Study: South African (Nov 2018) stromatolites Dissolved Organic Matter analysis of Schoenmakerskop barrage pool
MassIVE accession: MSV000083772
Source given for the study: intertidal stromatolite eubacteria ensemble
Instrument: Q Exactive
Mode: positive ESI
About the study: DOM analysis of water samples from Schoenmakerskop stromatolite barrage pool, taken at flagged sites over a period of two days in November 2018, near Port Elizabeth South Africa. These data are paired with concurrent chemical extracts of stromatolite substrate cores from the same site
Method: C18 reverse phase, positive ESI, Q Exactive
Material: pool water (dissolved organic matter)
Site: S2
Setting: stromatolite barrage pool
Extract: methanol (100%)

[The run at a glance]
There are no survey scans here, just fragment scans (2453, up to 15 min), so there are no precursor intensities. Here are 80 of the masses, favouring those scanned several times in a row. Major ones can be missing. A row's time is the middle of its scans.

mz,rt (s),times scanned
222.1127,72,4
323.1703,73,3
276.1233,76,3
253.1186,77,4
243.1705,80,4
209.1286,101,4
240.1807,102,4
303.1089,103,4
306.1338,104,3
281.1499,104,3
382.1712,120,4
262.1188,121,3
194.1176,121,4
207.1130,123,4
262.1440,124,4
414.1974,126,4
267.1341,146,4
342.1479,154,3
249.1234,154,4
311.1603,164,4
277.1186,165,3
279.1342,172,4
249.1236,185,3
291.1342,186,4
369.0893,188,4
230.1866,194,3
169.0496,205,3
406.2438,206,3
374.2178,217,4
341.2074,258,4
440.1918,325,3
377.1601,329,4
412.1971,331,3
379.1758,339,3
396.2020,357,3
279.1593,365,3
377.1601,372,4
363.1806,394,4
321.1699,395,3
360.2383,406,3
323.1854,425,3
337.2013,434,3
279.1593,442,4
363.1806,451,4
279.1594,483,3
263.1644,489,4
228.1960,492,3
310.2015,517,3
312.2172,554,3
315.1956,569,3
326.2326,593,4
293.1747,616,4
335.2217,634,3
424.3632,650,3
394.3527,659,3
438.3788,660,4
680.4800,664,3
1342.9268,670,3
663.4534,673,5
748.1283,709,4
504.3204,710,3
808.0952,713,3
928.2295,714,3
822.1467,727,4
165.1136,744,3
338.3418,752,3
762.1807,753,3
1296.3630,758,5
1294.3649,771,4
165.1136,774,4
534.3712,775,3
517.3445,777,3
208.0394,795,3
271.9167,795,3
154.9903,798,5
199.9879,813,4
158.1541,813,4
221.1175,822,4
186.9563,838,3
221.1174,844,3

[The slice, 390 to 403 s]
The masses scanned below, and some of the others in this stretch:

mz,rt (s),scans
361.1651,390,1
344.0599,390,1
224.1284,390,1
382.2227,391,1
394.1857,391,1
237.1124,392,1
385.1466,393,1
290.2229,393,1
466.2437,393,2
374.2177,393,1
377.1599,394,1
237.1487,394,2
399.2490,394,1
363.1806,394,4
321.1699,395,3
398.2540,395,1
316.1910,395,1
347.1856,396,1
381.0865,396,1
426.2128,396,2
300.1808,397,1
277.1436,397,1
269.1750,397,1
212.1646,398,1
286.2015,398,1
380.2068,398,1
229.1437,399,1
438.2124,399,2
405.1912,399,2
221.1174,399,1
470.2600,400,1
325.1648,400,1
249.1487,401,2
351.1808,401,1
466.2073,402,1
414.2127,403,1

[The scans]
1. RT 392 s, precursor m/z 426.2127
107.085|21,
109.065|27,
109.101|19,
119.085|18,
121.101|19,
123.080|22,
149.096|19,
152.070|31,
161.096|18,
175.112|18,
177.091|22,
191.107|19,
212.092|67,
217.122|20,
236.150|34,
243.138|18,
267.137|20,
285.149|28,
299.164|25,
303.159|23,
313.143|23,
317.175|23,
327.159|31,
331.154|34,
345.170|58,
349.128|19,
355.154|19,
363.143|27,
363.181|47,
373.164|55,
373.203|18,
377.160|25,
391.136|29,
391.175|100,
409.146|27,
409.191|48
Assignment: The ion is C21H32NO8+. (p = 1.00).
Fragment ions: 107.085 C8H11+; 109.065 C7H9O+; 109.101 C8H13+; 119.085 C9H11+; 123.080 C8H11O+; 149.096 C10H13O+; 152.070 C8H10NO2+; 161.096 C11H13O+; 175.112 C12H15O+; 177.091 C11H13O2+; 191.107 C12H15O2+; 212.092 C10H14NO4+; 217.122 C14H17O2+; 236.150 C10H22NO5+; 243.138 C16H19O2+; 267.137 C18H19O2+; 285.149 C18H21O3+; 299.164 C19H23O3+; 303.159 C18H23O4+; 313.143 C19H21O4+; 317.175 C19H25O4+; 327.159 C20H23O4+; 331.154 C19H23O5+; 345.170 C20H25O5+; 349.128 C18H21O7+; 355.154 C21H23O5+; 363.143 C19H23O7+; 363.181 C20H27O6+; 373.164 C21H25O6+; 377.160 C20H25O7+; 391.175 C21H27O7+

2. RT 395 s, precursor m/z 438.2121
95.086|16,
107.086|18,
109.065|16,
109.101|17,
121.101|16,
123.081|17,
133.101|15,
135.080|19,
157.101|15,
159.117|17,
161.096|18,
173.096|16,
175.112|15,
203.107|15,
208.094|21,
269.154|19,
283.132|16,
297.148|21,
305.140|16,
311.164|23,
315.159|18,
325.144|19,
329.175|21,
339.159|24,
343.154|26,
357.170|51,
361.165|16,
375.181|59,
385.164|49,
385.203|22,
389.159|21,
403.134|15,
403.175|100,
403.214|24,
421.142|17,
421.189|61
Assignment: Ion C22H32NO8+, likely [M+NH4]+ of C22H28O8; structure open. (p = 0.93).
Fragment ions: 95.086 C7H11+; 107.086 C8H11+; 109.065 C7H9O+; 109.101 C8H13+; 123.081 C8H11O+; 133.101 C10H13+; 135.080 C9H11O+; 157.101 C12H13+; 159.117 C12H15+; 161.096 C11H13O+; 173.096 C12H13O+; 175.112 C12H15O+; 203.107 C13H15O2+; 269.154 C18H21O2+; 297.148 C19H21O3+; 305.140 C20H19NO2+•; 311.164 C20H23O3+; 315.159 C19H23O4+; 325.144 C20H21O4+; 329.175 C20H25O4+; 339.159 C21H23O4+; 343.154 C20H23O5+; 357.170 C21H25O5+; 361.165 C20H25O6+; 375.181 C21H27O6+; 385.164 C22H25O6+; 389.159 C21H25O7+; 403.175 C22H27O7+

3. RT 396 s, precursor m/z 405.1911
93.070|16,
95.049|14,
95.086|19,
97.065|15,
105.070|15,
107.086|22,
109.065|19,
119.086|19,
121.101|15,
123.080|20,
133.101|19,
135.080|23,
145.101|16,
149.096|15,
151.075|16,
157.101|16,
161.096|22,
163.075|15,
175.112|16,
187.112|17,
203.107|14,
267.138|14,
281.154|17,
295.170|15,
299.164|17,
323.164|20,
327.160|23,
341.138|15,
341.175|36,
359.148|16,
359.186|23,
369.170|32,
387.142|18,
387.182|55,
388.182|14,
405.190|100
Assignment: Ion C22H29O7+, likely [M+H]+ of C22H28O7; structure open. (p = 0.86).
Fragment ions: 93.070 C7H9+; 95.049 C6H7O+; 95.086 C7H11+; 97.065 C6H9O+; 105.070 C8H9+; 107.086 C8H11+; 109.065 C7H9O+; 119.086 C9H11+; 123.080 C8H11O+; 133.101 C10H13+; 135.080 C9H11O+; 145.101 C11H13+; 149.096 C10H13O+; 151.075 C9H11O2+; 157.101 C12H13+; 161.096 C11H13O+; 163.075 C10H11O2+; 175.112 C12H15O+; 187.112 C13H15O+; 203.107 C13H15O2+; 267.138 C18H19O2+; 281.154 C19H21O2+; 295.170 C20H23O2+; 299.164 C19H23O3+; 323.164 C21H23O3+; 327.160 C20H23O4+; 341.138 C20H21O5+; 341.175 C21H25O4+; 359.148 C20H23O6+; 359.186 C21H27O5+; 369.170 C22H25O5+; 405.190 C22H29O7+ precursor

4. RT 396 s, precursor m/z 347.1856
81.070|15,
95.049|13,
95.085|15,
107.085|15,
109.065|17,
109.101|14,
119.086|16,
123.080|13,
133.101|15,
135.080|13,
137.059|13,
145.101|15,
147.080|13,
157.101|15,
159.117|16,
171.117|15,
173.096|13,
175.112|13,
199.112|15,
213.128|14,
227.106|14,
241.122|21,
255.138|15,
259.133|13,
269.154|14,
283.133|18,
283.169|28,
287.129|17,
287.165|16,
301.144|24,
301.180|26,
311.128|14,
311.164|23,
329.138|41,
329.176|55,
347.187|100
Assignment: The ion is C20H27O5+. (p = 1.00).
Fragment ions: 81.070 C6H9+; 95.049 C6H7O+; 95.085 C7H11+; 107.085 C8H11+; 109.065 C7H9O+; 109.101 C8H13+; 119.086 C9H11+; 123.080 C8H11O+; 133.101 C10H13+; 135.080 C9H11O+; 137.059 C8H9O2+; 145.101 C11H13+; 147.080 C10H11O+; 157.101 C12H13+; 159.117 C12H15+; 171.117 C13H15+; 173.096 C12H13O+; 175.112 C12H15O+; 199.112 C14H15O+; 213.128 C15H17O+; 227.106 C15H15O2+; 241.122 C16H17O2+; 255.138 C17H19O2+; 259.133 C16H19O3+; 269.154 C18H21O2+; 283.133 C18H19O3+; 283.169 C19H23O2+; 287.165 C18H23O3+; 301.144 C18H21O4+; 301.180 C19H25O3+; 311.164 C20H23O3+; 329.176 C20H25O4+; 347.187 C20H27O5+ precursor

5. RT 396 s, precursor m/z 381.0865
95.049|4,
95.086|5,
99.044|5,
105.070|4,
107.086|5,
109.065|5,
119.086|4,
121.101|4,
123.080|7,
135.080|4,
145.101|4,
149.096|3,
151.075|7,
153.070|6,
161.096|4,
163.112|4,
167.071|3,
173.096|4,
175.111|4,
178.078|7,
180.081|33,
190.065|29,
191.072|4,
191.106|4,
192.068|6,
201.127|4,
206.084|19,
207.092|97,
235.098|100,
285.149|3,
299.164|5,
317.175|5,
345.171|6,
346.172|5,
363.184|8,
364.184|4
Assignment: Tentatively O=C(O)c1c(Cl)ncn1Cc1ccc(-c2ccccc2-c2nn[nH]n2)cc1 or a related isomer (C18H13ClN6O2, [M+H]+). (p = 0.51).
Fragment ions: 99.044 C5H7O2+; 109.065 C7H9O+; 153.070 C12H9+; 180.081 C13H10N+; 190.065 C14H8N+; 206.084 C14H10N2+•; 207.092 C14H11N2+; 235.098 C14H11N4+
Possible structures for C18H13ClN6O2 [M+H]+ (probability): O=C(O)c1c(Cl)ncn1Cc1ccc(-c2ccccc2-c2nn[nH]n2)cc1 (0.18); O=c1[nH]c(=O)n(Cc2ccc(-c3ccccc3-c3nn[nH]n3)cc2)cc1Cl (in silico) (0.03); something else (0.79)

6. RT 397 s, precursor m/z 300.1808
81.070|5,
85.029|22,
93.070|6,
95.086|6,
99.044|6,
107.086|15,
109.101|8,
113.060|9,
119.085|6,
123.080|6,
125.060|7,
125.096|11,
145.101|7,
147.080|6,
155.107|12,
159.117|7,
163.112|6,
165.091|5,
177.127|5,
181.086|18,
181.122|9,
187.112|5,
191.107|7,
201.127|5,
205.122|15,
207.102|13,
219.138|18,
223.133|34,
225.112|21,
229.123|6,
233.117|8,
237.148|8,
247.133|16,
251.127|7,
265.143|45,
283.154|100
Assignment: Ion C15H26NO5+, likely [M+NH4]+ of C15H22O5; structure open. (p = 0.96).
Fragment ions: 81.070 C6H9+; 85.029 C4H5O2+; 93.070 C7H9+; 95.086 C7H11+; 99.044 C5H7O2+; 107.086 C8H11+; 109.101 C8H13+; 113.060 C6H9O2+; 119.085 C9H11+; 123.080 C8H11O+; 125.060 C7H9O2+; 125.096 C8H13O+; 145.101 C11H13+; 147.080 C10H11O+; 155.107 C9H15O2+; 159.117 C12H15+; 163.112 C11H15O+; 165.091 C10H13O2+; 177.127 C12H17O+; 181.086 C10H13O3+; 181.122 C11H17O2+; 187.112 C13H15O+; 191.107 C12H15O2+; 201.127 C14H17O+; 205.122 C13H17O2+; 207.102 C12H15O3+; 219.138 C14H19O2+; 223.133 C13H19O3+; 225.112 C12H17O4+; 229.123 C15H17O2+; 233.117 C14H17O3+; 237.148 C14H21O3+; 247.133 C15H19O3+; 251.127 C14H19O4+; 265.143 C15H21O4+; 283.154 C15H23O5+

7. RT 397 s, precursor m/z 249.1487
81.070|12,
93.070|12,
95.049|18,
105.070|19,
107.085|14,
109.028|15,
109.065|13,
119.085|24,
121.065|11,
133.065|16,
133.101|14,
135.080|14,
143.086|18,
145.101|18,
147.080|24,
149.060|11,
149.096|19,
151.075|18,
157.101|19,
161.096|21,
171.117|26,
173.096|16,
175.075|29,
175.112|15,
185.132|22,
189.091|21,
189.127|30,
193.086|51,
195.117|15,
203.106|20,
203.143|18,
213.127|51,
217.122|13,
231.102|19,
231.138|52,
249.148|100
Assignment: Ion C15H21O3+, likely [M+H]+ of C15H20O3; structure open. (p = 0.80). Class: Prenol lipids.
Fragment ions: 81.070 C6H9+; 93.070 C7H9+; 95.049 C6H7O+; 105.070 C8H9+; 107.085 C8H11+; 109.028 C6H5O2+; 109.065 C7H9O+; 119.085 C9H11+; 121.065 C8H9O+; 133.065 C9H9O+; 133.101 C10H13+; 135.080 C9H11O+; 143.086 C11H11+; 145.101 C11H13+; 147.080 C10H11O+; 149.060 C9H9O2+; 149.096 C10H13O+; 151.075 C9H11O2+; 157.101 C12H13+; 161.096 C11H13O+; 171.117 C13H15+; 173.096 C12H13O+; 175.075 C11H11O2+; 175.112 C12H15O+; 185.132 C14H17+; 189.091 C12H13O2+; 189.127 C13H17O+; 193.086 C11H13O3+; 195.117 C15H15+; 203.106 C13H15O2+; 203.143 C14H19O+; 213.127 C15H17O+; 217.122 C14H17O2+; 231.138 C15H19O2+; 249.148 C15H21O3+ precursor

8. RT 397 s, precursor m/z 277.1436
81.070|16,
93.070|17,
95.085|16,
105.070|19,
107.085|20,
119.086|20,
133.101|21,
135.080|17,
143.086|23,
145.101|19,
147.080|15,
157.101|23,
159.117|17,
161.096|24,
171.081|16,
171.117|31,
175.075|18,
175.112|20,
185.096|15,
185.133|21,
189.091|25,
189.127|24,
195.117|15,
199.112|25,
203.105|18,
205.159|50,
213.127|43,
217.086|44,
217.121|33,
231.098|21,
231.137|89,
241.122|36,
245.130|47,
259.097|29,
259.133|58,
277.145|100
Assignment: The ion is C16H21O4+. (p = 1.00).
Fragment ions: 81.070 C6H9+; 93.070 C7H9+; 95.085 C7H11+; 105.070 C8H9+; 107.085 C8H11+; 119.086 C9H11+; 133.101 C10H13+; 135.080 C9H11O+; 143.086 C11H11+; 145.101 C11H13+; 147.080 C10H11O+; 157.101 C12H13+; 159.117 C12H15+; 161.096 C11H13O+; 171.081 C12H11O+; 171.117 C13H15+; 175.075 C11H11O2+; 175.112 C12H15O+; 185.096 C13H13O+; 185.133 C14H17+; 189.091 C12H13O2+; 189.127 C13H17O+; 195.117 C15H15+; 199.112 C14H15O+; 205.159 C14H21O+; 213.127 C15H17O+; 217.086 C13H13O3+; 217.121 C14H17O2+; 231.137 C15H19O2+; 241.122 C16H17O2+; 259.133 C16H19O3+; 277.145 C16H21O4+ precursor

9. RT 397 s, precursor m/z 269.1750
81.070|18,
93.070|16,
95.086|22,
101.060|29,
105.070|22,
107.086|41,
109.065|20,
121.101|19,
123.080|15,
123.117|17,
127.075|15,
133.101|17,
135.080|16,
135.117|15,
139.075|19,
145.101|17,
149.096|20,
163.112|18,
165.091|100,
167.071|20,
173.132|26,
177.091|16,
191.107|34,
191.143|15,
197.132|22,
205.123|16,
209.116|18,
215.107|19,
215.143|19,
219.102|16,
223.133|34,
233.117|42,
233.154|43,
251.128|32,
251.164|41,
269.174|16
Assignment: The ion is C15H25O4+. (p = 1.00).
Fragment ions: 81.070 C6H9+; 93.070 C7H9+; 95.086 C7H11+; 101.060 C5H9O2+; 105.070 C8H9+; 107.086 C8H11+; 109.065 C7H9O+; 123.080 C8H11O+; 123.117 C9H15+; 127.075 C7H11O2+; 133.101 C10H13+; 135.080 C9H11O+; 135.117 C10H15+; 139.075 C8H11O2+; 145.101 C11H13+; 149.096 C10H13O+; 163.112 C11H15O+; 165.091 C10H13O2+; 167.071 C9H11O3+; 173.132 C13H17+; 191.107 C12H15O2+; 191.143 C13H19O+; 197.132 C15H17+; 205.123 C13H17O2+; 209.116 C12H17O3+; 215.143 C15H19O+; 223.133 C13H19O3+; 233.154 C15H21O2+; 251.164 C15H23O3+; 269.174 C15H25O4+ precursor

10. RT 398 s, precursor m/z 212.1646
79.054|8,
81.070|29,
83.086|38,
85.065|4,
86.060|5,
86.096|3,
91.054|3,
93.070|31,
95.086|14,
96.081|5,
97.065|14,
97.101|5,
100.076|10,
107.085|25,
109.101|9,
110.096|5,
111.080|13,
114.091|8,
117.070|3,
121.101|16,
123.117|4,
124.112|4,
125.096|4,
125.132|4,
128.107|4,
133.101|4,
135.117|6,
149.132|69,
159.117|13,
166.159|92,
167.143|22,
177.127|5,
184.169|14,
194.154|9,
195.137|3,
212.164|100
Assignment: The ion is C12H22NO2+. (p = 1.00).
Fragment ions: 79.054 C6H7+; 81.070 C6H9+; 83.086 C6H11+; 85.065 C5H9O+; 86.060 C4H8NO+; 93.070 C7H9+; 95.086 C7H11+; 96.081 C6H10N+; 97.065 C6H9O+; 97.101 C7H13+; 100.076 C5H10NO+; 107.085 C8H11+; 109.101 C8H13+; 110.096 C7H12N+; 111.080 C7H11O+; 114.091 C6H12NO+; 125.132 C9H17+; 128.107 C7H14NO+; 135.117 C10H15+; 149.132 C11H17+; 159.117 C12H15+; 166.159 C11H20N+; 167.143 C11H19O+; 177.127 C12H17O+; 184.169 C11H22NO+; 194.154 C12H20NO+; 212.164 C12H22NO2+ precursor

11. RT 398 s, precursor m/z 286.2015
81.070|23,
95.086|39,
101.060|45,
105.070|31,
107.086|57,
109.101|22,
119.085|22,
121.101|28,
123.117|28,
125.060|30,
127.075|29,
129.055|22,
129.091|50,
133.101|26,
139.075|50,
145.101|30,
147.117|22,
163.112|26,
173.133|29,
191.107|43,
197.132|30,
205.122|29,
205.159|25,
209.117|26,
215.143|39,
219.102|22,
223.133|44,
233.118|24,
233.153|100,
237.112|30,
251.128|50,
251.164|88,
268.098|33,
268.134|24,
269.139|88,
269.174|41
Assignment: Ion C15H28NO4+, likely [M+NH4]+ of C15H24O4; structure open. (p = 0.97).
Fragment ions: 81.070 C6H9+; 95.086 C7H11+; 101.060 C5H9O2+; 105.070 C8H9+; 107.086 C8H11+; 109.101 C8H13+; 119.085 C9H11+; 123.117 C9H15+; 125.060 C7H9O2+; 127.075 C7H11O2+; 129.055 C6H9O3+; 129.091 C7H13O2+; 133.101 C10H13+; 139.075 C8H11O2+; 145.101 C11H13+; 147.117 C11H15+; 173.133 C13H17+; 191.107 C12H15O2+; 197.132 C15H17+; 205.122 C13H17O2+; 205.159 C14H21O+; 209.117 C12H17O3+; 215.143 C15H19O+; 223.133 C13H19O3+; 233.153 C15H21O2+; 251.164 C15H23O3+; 269.174 C15H25O4+

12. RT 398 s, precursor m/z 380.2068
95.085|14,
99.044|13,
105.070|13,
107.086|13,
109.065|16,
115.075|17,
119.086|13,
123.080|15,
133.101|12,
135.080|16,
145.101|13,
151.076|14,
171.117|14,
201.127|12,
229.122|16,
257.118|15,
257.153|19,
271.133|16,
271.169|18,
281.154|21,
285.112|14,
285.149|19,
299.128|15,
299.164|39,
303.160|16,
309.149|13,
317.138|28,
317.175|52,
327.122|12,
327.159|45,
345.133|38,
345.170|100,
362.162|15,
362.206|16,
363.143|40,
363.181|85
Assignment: Ion C20H30NO6+, likely [M+NH4]+ of C20H26O6; structure open. (p = 0.95).
Fragment ions: 95.085 C7H11+; 99.044 C5H7O2+; 105.070 C8H9+; 107.086 C8H11+; 109.065 C7H9O+; 115.075 C6H11O2+; 119.086 C9H11+; 123.080 C8H11O+; 133.101 C10H13+; 135.080 C9H11O+; 145.101 C11H13+; 151.076 C9H11O2+; 171.117 C13H15+; 201.127 C14H17O+; 229.122 C15H17O2+; 257.153 C17H21O2+; 271.133 C17H19O3+; 271.169 C18H23O2+; 281.154 C19H21O2+; 285.112 C17H17O4+; 285.149 C18H21O3+; 299.128 C18H19O4+; 299.164 C19H23O3+; 303.160 C18H23O4+; 309.149 C20H21O3+; 317.138 C18H21O5+; 317.175 C19H25O4+; 327.159 C20H23O4+; 345.170 C20H25O5+; 363.181 C20H27O6+

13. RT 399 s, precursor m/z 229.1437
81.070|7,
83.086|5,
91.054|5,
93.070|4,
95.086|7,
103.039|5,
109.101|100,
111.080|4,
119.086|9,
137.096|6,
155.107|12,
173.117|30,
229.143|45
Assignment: Ion C12H21O4+, likely [M+H]+ of C12H20O4; structure open. (p = 0.92).
Fragment ions: 81.070 C6H9+; 83.086 C6H11+; 91.054 C7H7+; 95.086 C7H11+; 103.039 C4H7O3+; 109.101 C8H13+; 111.080 C7H11O+; 119.086 C9H11+; 137.096 C9H13O+; 155.107 C9H15O2+; 173.117 C9H17O3+; 229.143 C12H21O4+ precursor

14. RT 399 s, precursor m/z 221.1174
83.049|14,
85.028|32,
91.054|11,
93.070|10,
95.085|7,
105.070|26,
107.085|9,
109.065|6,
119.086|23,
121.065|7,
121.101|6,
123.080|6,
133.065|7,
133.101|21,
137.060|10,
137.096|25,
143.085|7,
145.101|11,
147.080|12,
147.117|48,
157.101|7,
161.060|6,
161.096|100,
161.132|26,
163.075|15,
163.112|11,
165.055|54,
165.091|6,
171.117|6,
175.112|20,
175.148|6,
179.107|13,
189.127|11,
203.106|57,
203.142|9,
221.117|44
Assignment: The ion is C13H17O3+. (p = 1.00).
Fragment ions: 83.049 C5H7O+; 85.028 C4H5O2+; 91.054 C7H7+; 93.070 C7H9+; 95.085 C7H11+; 105.070 C8H9+; 107.085 C8H11+; 109.065 C7H9O+; 119.086 C9H11+; 121.065 C8H9O+; 123.080 C8H11O+; 133.065 C9H9O+; 133.101 C10H13+; 137.060 C8H9O2+; 137.096 C9H13O+; 143.085 C11H11+; 145.101 C11H13+; 147.080 C10H11O+; 147.117 C11H15+; 157.101 C12H13+; 161.060 C10H9O2+; 161.096 C11H13O+; 163.075 C10H11O2+; 163.112 C11H15O+; 165.055 C9H9O3+; 165.091 C10H13O2+; 175.112 C12H15O+; 179.107 C11H15O2+; 203.106 C13H15O2+; 221.117 C13H17O3+ precursor
Possible structures for C13H16O3 [M+H]+ (probability): CC(=O)C=CC12OC1(C)C=CC(=O)C2(C)C (0.18); something else (0.82)

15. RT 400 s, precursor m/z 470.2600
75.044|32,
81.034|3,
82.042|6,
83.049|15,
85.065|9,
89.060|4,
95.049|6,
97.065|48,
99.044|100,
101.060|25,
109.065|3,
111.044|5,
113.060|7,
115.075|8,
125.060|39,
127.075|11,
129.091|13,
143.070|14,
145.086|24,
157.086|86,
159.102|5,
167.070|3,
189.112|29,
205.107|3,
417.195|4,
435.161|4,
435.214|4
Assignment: Ion C20H40NO11+, likely [M+NH4]+ of C20H36O11; structure open. (p = 0.90).
Fragment ions: 75.044 C3H7O2+; 83.049 C5H7O+; 85.065 C5H9O+; 89.060 C4H9O2+; 95.049 C6H7O+; 97.065 C6H9O+; 99.044 C5H7O2+; 101.060 C5H9O2+; 111.044 C6H7O2+; 113.060 C6H9O2+; 115.075 C6H11O2+; 125.060 C7H9O2+; 127.075 C7H11O2+; 129.091 C7H13O2+; 143.070 C7H11O3+; 145.086 C7H13O3+; 157.086 C8H13O3+; 159.102 C8H15O3+; 189.112 C9H17O4+
Possible structures for C20H36O11 [M+NH4]+ (probability): COC1OC(C)C(OC)C(C)(OC2OC(CO)C(OC)C(OC)C2OC(C)=O)C1OC (0.10); something else (0.90)

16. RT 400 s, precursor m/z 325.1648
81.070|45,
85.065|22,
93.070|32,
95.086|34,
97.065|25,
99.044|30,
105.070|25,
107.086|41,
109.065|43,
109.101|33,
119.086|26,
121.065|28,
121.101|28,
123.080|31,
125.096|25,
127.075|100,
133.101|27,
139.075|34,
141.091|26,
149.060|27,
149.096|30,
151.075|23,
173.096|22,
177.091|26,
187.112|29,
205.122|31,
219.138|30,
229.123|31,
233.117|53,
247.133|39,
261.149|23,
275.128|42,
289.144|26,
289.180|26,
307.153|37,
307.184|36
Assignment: Ion C17H25O6+, likely [M+H]+ of C17H24O6; structure open. (p = 0.83).
Fragment ions: 81.070 C6H9+; 85.065 C5H9O+; 93.070 C7H9+; 95.086 C7H11+; 97.065 C6H9O+; 99.044 C5H7O2+; 105.070 C8H9+; 107.086 C8H11+; 109.065 C7H9O+; 109.101 C8H13+; 119.086 C9H11+; 121.065 C8H9O+; 123.080 C8H11O+; 125.096 C8H13O+; 127.075 C7H11O2+; 133.101 C10H13+; 139.075 C8H11O2+; 141.091 C8H13O2+; 149.060 C9H9O2+; 149.096 C10H13O+; 151.075 C9H11O2+; 173.096 C12H13O+; 177.091 C11H13O2+; 187.112 C13H15O+; 205.122 C13H17O2+; 219.138 C14H19O2+; 229.123 C15H17O2+; 233.117 C14H17O3+; 247.133 C15H19O3+; 261.149 C16H21O3+; 275.128 C16H19O4+; 289.144 C17H21O4+; 307.153 C17H23O5+

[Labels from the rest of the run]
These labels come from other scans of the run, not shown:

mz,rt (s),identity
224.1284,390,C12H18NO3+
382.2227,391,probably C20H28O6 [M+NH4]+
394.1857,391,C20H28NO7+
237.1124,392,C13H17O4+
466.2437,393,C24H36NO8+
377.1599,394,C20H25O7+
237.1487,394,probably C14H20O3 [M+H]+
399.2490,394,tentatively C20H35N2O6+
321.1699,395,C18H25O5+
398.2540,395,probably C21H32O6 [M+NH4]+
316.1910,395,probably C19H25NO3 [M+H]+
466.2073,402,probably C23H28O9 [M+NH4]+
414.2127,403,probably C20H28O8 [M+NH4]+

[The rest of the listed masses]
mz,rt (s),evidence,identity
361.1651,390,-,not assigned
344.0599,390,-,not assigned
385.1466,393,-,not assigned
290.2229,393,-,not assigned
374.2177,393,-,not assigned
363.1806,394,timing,probably [M+H]+ of the molecule that gives 380.2068 (C20H26O6)
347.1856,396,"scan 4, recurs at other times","C20H27O5+ (perhaps background, or a peak's tail)"
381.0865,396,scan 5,"tentatively O=C(O)c1c(Cl)ncn1Cc1ccc(-c2ccccc2-c2nn[nH]n2)cc1 or an isomer, C18H13ClN6O2 [M+H]+"
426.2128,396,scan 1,C21H32NO8+
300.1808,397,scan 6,probably C15H22O5 [M+NH4]+
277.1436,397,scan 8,C16H21O4+
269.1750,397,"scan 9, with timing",probably [M+H]+ of the molecule that gives 286.2015 (C15H24O4)
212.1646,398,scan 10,C12H22NO2+
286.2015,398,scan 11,probably C15H24O4 [M+NH4]+
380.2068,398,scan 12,probably C20H26O6 [M+NH4]+
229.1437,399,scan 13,probably C12H20O4 [M+H]+
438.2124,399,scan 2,probably C22H28O8 [M+NH4]+
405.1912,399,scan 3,probably C22H28O7 [M+H]+
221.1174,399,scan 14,C13H17O3+
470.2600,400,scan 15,probably C20H36O11 [M+NH4]+
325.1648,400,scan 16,probably C17H24O6 [M+H]+
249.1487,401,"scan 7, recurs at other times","probably C15H20O3 [M+H]+ (perhaps background, or a peak's tail)"
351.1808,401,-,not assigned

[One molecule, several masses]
- At 398 s, 2 masses probably come from one molecule, C15H24O4: 286.2015 [M+NH4]+ and 269.1750 [M+H]+.
- At 398 s, 2 masses probably come from one molecule, C20H26O6: 380.2068 [M+NH4]+ and 363.1806 [M+H]+.